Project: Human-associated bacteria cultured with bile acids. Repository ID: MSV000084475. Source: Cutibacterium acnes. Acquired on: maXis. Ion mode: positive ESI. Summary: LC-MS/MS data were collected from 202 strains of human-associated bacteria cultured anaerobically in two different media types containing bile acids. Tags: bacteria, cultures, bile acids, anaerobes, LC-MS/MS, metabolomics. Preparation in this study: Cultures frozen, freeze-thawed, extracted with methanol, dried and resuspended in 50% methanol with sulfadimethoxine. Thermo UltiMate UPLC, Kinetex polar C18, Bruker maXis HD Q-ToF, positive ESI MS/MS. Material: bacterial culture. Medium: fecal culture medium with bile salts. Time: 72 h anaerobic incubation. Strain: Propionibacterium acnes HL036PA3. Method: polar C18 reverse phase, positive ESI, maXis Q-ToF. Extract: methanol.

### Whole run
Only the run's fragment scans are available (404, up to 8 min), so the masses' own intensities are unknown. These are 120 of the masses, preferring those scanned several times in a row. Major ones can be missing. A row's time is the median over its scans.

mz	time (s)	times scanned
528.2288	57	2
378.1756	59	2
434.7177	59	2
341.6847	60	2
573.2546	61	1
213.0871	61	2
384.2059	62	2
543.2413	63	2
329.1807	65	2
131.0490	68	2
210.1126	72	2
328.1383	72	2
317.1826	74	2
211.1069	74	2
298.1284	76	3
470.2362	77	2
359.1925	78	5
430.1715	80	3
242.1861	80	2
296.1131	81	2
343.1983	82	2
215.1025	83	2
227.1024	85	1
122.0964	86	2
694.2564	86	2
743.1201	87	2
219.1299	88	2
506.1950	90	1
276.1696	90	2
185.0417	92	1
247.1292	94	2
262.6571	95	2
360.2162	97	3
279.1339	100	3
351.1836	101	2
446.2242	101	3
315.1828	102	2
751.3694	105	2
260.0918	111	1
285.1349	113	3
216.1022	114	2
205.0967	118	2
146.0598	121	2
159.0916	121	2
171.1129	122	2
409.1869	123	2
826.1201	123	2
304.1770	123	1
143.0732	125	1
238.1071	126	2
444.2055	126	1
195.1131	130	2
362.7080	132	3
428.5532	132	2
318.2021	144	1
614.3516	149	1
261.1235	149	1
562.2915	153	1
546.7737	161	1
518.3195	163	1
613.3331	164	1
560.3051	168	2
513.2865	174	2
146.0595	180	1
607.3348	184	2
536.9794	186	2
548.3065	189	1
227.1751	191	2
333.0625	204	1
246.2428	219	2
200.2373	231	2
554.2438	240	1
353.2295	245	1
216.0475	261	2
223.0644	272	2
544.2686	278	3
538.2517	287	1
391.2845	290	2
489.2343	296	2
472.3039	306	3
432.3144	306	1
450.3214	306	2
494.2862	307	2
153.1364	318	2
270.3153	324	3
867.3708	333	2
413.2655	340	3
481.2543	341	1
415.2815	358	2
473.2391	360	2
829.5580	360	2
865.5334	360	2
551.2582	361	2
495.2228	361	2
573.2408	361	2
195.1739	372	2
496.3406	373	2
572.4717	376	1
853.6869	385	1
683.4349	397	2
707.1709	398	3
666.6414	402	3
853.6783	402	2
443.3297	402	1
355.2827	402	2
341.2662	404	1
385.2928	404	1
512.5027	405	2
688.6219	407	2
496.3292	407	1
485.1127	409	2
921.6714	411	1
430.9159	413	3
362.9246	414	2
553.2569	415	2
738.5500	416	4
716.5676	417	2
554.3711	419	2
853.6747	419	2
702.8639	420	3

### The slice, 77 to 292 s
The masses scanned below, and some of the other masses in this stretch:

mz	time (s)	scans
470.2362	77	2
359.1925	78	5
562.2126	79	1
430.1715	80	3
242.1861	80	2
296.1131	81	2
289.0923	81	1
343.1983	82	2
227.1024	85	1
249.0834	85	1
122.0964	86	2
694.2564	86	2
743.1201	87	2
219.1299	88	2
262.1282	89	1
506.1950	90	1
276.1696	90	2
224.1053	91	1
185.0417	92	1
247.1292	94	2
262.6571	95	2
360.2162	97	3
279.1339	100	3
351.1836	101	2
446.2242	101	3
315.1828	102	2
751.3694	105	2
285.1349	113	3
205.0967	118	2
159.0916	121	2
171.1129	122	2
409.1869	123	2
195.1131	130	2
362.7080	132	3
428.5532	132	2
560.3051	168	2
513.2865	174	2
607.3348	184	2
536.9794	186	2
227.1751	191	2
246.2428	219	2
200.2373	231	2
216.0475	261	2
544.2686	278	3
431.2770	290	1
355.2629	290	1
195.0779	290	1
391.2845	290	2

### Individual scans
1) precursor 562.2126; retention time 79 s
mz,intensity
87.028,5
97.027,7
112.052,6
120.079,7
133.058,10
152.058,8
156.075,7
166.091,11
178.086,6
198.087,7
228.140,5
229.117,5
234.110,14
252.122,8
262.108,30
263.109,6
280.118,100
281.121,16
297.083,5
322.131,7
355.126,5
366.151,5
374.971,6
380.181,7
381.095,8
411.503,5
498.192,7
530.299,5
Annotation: Ion formula probably C24H36NO14+. This scan alone may not settle the call. Confidence 0.72.
Peak formulas, by exact mass: 297.083: C10H17O10+; 280.118: C14H18NO5+; 262.108: C14H16NO4+; 252.122: C13H18NO4+; 178.086: C10H12NO2+; 97.027: C5H5O2+

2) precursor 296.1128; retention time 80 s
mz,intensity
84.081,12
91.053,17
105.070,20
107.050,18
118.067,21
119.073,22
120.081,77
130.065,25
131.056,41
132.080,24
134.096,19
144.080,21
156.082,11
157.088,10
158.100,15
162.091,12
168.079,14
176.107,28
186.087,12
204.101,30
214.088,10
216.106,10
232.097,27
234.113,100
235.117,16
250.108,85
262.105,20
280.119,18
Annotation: Ion C14H18NO6+, likely [M+H]+ of C14H17NO6; structure open. Confidence 0.87. Likely class: Carboxylic acids and derivatives.
Possible structures for C14H17NO6 [M+H]+ (probability): 2-[[(1R)-1-carboxy-2-phenylethyl]amino]pentanedioic acid, O=C(O)CCC(NC(Cc1ccccc1)C(=O)O)C(=O)O 0.19; something else 0.81
Peak formulas, by exact mass: 250.108: C13H16NO4+ (loss of CH2O2); 234.113: C13H16NO3+ (loss of CH2O3); 232.097: C13H14NO3+ (loss of CH2O2 + H2O); 204.101: C12H14NO2+ (loss of C2H4O4); 176.107: C11H14NO+; 168.079: C9H12O3+•; 162.091: C10H12NO+; 157.088: C11H11N+•; 144.080: C10H10N+; 134.096: C9H12N+; 132.080: C9H10N+; 130.065: C9H8N+; 120.081: C8H10N+; 119.073: C8H9N+•; 107.050: C7H7O+; 105.070: C8H9+; 84.081: C5H10N+

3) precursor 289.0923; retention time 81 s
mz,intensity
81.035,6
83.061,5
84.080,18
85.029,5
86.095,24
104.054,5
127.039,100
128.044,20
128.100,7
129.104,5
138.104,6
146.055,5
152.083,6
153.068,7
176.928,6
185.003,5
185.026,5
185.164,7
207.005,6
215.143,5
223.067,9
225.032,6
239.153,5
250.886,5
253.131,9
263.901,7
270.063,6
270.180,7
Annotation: Precursor loses C6H10O5 to 127.039. Low-mass fragments fit 127.039 C6H7O3+, 85.029 C4H5O2+, 84.080 C5H10N+, 83.061 C4H7N2+.

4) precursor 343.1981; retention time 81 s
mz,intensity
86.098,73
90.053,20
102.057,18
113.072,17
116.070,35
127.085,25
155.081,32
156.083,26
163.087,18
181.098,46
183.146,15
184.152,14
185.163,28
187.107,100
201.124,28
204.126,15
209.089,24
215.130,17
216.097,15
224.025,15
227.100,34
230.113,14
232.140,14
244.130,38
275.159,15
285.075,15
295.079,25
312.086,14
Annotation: Ion formula probably C15H27N4O5+. This scan alone may not settle the call. Confidence 0.76.
Possible structures for C15H26N4O5 [M+H]+ (probability): Leu-Asn-Pro, CC(C)CC(N)C(=O)NC(CC(N)=O)C(=O)N1CCCC1C(=O)O 0.10; Ile-Asn-Pro, CCC(C)C(N)C(=O)NC(CC(N)=O)C(=O)N1CCCC1C(=O)O 0.03; something else 0.87
Peak formulas, by exact mass: 275.159: C12H23N2O5+ (loss of C3H4N2); 230.113: C9H16N3O4+; 216.097: C8H14N3O4+; 215.130: C12H15N4+; 209.089: C5H13N4O5+; 204.126: C12H16N2O+•; 201.124: C9H17N2O3+; 187.107: C8H15N2O3+; 181.098: C9H13N2O2+; 163.087: C9H11N2O+; 155.081: C7H11N2O2+; 116.070: C5H10NO2+; 113.072: C5H9N2O+

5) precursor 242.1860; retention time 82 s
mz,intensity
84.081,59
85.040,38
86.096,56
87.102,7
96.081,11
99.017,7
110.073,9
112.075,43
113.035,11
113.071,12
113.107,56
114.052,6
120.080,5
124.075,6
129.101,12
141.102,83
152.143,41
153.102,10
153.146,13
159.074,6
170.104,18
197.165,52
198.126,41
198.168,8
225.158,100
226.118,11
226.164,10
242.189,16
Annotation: Ion C12H24N3O2+, likely [M+H]+ of C12H23N3O2; structure open. Confidence 0.83. Likely class: Carboxylic acids and derivatives.
Possible structures for C12H23N3O2 [M+H]+ (probability): 3-(4-aminobutyl)-6-(2-methylpropyl)piperazine-2,5-dione, CC(C)CC1NC(=O)C(CCCCN)NC1=O 0.27; 3-(4-aminobutyl)-6-[(2S)-butan-2-yl]piperazine-2,5-dione, CCC(C)C1NC(=O)C(CCCCN)NC1=O (in silico) 0.08; something else 0.65
Peak formulas, by exact mass: 197.165: C11H21N2O+ (loss of CH3NO); 153.102: C8H13N2O+ (loss of C4H11NO); 152.143: C10H18N+ (loss of C2H6N2O2); 141.102: C7H13N2O+; 124.075: C7H10NO+; 113.107: C6H13N2+; 113.071: C5H9N2O+; 113.035: C4H5N2O2+; 112.075: C6H10NO+; 96.081: C6H10N+; 86.096: C5H12N+; 85.040: C3H5N2O+; 84.081: C5H10N+

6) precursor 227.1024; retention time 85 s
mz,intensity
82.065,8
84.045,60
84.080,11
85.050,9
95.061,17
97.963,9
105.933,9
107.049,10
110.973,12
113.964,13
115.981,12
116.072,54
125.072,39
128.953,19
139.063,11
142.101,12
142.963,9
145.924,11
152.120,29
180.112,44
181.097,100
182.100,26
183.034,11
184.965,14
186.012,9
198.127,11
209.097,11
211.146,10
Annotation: Composition C10H15N2O4+; not identified further.

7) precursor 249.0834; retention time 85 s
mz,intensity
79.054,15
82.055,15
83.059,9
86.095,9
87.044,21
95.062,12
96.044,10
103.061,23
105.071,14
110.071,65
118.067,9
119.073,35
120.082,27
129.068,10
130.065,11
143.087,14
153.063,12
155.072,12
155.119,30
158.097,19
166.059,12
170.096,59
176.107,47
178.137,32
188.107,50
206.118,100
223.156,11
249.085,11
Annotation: Ion formula probably C10H14N2NaO4+. This scan alone may not settle the call. Much of the strong signal is not assigned to this ion.

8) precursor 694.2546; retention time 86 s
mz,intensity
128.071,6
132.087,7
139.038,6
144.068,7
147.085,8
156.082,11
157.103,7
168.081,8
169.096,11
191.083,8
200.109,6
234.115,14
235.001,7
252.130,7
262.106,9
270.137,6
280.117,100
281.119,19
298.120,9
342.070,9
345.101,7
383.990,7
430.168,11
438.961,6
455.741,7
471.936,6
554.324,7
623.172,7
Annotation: Ion formula probably C29H44NO18+. This scan alone may not settle the call. Confidence 0.78.
Peak formulas, by exact mass: 438.961: C12H7O18+; 345.101: C11H21O12+; 280.117: C14H18NO5+; 262.106: C14H16NO4+; 168.081: C12H10N+; 139.038: C7H7O3+

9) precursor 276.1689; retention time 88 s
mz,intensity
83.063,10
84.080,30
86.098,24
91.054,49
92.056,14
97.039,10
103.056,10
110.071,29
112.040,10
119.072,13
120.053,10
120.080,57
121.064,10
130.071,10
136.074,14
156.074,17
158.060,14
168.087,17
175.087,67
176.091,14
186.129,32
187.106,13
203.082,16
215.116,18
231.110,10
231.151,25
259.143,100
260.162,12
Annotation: Ion formula probably C15H22N3O2+. This scan alone may not settle the call. Confidence 0.87.
Possible structures (probability): 3-(4-aminobutyl)-6-benzylpiperazine-2,5-dione, NCCCCC1NC(=O)C(Cc2ccccc2)NC1=O as [M+H]+ 0.18; Lysylphenylalanine, NCCCCC(N)C(=O)NC(Cc1ccccc1)C(=O)O as [M+H-H2O]+ 0.04; something else 0.78
Peak formulas, by exact mass: 259.143: C15H19N2O2+ (loss of NH3); 203.082: C11H11N2O2+ (loss of C4H11N); 175.087: C10H11N2O+; 158.060: C10H8NO+; 121.064: C8H9O+; 120.080: C8H10N+; 112.040: C5H6NO2+; 110.071: C5H8N3+; 97.039: C4H5N2O+; 91.054: C7H7+; 84.080: C5H10N+

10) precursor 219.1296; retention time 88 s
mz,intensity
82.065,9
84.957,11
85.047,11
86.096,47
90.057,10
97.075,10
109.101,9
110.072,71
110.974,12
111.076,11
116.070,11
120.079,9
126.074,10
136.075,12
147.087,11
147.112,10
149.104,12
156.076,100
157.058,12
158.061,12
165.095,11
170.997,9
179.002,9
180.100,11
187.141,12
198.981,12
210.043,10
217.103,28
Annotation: Not annotated.

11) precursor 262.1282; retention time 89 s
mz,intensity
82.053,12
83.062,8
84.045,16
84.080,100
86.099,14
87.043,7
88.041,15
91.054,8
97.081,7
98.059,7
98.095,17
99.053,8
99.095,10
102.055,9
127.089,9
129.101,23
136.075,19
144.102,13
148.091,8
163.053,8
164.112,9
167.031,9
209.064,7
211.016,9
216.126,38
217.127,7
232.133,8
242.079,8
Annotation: Ion C11H20NO6+, likely [M+H]+ of C11H19NO6; structure open. Confidence 0.77. Likely class: Carboxylic acids and derivatives.
Possible structures for C11H19NO6 [M+H]+ (probability): 2-[bis(2-carboxyethyl)amino]pentanoic acid, CCCC(C(=O)O)N(CCC(=O)O)CCC(=O)O 0.09; 2-[2-carboxyethyl-(2-methoxyacetyl)amino]pentanoic acid, CCCC(C(=O)O)N(CCC(=O)O)C(=O)COC 0.03; something else 0.88
Peak formulas, by exact mass: 144.102: C7H14NO2+; 136.075: C8H10NO+; 102.055: C4H8NO2+; 98.059: C5H8NO+; 91.054: C7H7+; 87.043: C4H7O2+; 84.080: C5H10N+; 84.045: C4H6NO+

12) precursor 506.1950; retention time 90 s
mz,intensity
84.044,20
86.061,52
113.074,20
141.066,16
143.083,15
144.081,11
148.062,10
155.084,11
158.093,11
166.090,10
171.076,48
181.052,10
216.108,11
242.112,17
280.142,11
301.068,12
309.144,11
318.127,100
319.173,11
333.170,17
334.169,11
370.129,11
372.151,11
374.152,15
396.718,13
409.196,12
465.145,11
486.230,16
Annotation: Precursor loses C5H8O4 to 374.152. Low-mass fragments fit 171.076 C7H11N2O3+, 144.081 C10H10N+, 141.066 C6H9N2O2+, 86.061 C4H8NO+, 84.044 C4H6NO+.

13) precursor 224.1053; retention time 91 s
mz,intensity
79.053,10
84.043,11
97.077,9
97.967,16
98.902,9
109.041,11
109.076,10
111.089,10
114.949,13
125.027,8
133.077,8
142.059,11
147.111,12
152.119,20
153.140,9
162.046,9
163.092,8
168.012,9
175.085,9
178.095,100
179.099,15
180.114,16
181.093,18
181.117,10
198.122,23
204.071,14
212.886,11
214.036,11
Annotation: Not annotated.

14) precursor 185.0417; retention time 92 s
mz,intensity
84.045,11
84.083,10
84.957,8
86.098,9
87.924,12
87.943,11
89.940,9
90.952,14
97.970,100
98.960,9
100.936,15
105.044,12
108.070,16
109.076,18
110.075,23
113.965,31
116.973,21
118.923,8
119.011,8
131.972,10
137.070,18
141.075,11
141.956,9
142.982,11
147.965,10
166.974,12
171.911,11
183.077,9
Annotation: Low-mass fragments fit 105.044 C6H5N2+.

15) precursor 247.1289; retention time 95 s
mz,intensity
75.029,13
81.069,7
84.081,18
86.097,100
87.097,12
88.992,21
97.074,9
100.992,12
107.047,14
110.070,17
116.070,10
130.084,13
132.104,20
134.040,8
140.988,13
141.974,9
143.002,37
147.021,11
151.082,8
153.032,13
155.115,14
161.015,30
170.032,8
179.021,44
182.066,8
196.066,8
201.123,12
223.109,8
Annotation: Ion formula probably C10H19N2O5+. Much of the strong signal is not assigned to this ion.

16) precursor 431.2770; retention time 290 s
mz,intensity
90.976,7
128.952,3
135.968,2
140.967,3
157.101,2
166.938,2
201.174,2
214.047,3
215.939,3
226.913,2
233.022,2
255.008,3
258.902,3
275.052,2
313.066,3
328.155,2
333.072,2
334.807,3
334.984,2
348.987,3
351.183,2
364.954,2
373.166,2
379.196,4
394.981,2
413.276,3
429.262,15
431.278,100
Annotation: Composition C24H40NaO5+; not identified further. This scan alone may not settle the call.

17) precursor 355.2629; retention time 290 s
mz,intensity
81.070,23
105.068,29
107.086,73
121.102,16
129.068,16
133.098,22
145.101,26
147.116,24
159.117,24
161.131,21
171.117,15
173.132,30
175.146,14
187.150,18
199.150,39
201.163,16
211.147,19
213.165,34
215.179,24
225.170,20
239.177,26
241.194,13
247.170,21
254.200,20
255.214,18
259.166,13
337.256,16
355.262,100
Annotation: Composition C24H35O2+; not identified further.

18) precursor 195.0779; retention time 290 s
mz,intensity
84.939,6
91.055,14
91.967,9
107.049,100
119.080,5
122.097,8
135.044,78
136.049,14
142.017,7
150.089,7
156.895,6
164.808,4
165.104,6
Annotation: Low-mass fragments fit 107.049 C7H7O+, 91.055 C7H7+.

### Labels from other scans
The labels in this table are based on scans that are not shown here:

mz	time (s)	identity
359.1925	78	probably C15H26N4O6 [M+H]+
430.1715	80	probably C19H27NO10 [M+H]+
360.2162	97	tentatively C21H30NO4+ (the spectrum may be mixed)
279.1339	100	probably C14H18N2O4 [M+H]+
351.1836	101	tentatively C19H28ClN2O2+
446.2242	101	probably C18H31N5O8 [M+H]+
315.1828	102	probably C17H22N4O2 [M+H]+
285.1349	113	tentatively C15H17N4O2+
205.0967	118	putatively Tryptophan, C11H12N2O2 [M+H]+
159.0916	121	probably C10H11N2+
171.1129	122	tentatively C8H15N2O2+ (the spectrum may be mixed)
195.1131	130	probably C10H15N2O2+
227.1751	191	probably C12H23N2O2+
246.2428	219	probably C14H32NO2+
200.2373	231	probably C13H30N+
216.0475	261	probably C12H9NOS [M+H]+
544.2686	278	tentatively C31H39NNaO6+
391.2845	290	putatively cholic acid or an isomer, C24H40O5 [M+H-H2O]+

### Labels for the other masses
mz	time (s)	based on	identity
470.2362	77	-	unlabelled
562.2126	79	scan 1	tentatively C24H36NO14+
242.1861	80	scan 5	probably C12H23N3O2 [M+H]+
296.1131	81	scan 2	probably C14H17NO6 [M+H]+
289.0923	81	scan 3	unlabelled
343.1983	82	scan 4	tentatively C15H27N4O5+
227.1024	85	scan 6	probably C10H15N2O4+
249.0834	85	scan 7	tentatively C10H14N2NaO4+ (the spectrum may be mixed)
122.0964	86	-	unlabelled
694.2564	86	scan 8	tentatively C29H44NO18+
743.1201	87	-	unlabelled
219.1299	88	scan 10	unlabelled
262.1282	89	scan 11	probably C11H19NO6 [M+H]+
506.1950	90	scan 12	unlabelled
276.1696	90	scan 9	tentatively C15H22N3O2+
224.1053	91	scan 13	unlabelled
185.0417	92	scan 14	unlabelled
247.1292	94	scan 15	tentatively C10H19N2O5+ (the spectrum may be mixed)
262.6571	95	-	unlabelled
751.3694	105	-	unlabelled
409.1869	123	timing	probably [2M+H]+ of the molecule that gives 205.0967 (putatively Tryptophan)
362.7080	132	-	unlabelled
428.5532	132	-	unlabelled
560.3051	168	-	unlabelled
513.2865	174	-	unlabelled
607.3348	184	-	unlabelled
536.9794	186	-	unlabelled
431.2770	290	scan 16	probably C24H40NaO5+
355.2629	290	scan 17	probably C24H35O2+
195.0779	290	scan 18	unlabelled

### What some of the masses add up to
- At 118 s, 2 masses probably come from one molecule, putatively Tryptophan (C11H12N2O2): 205.0967 [M+H]+ and 409.1869 [2M+H]+.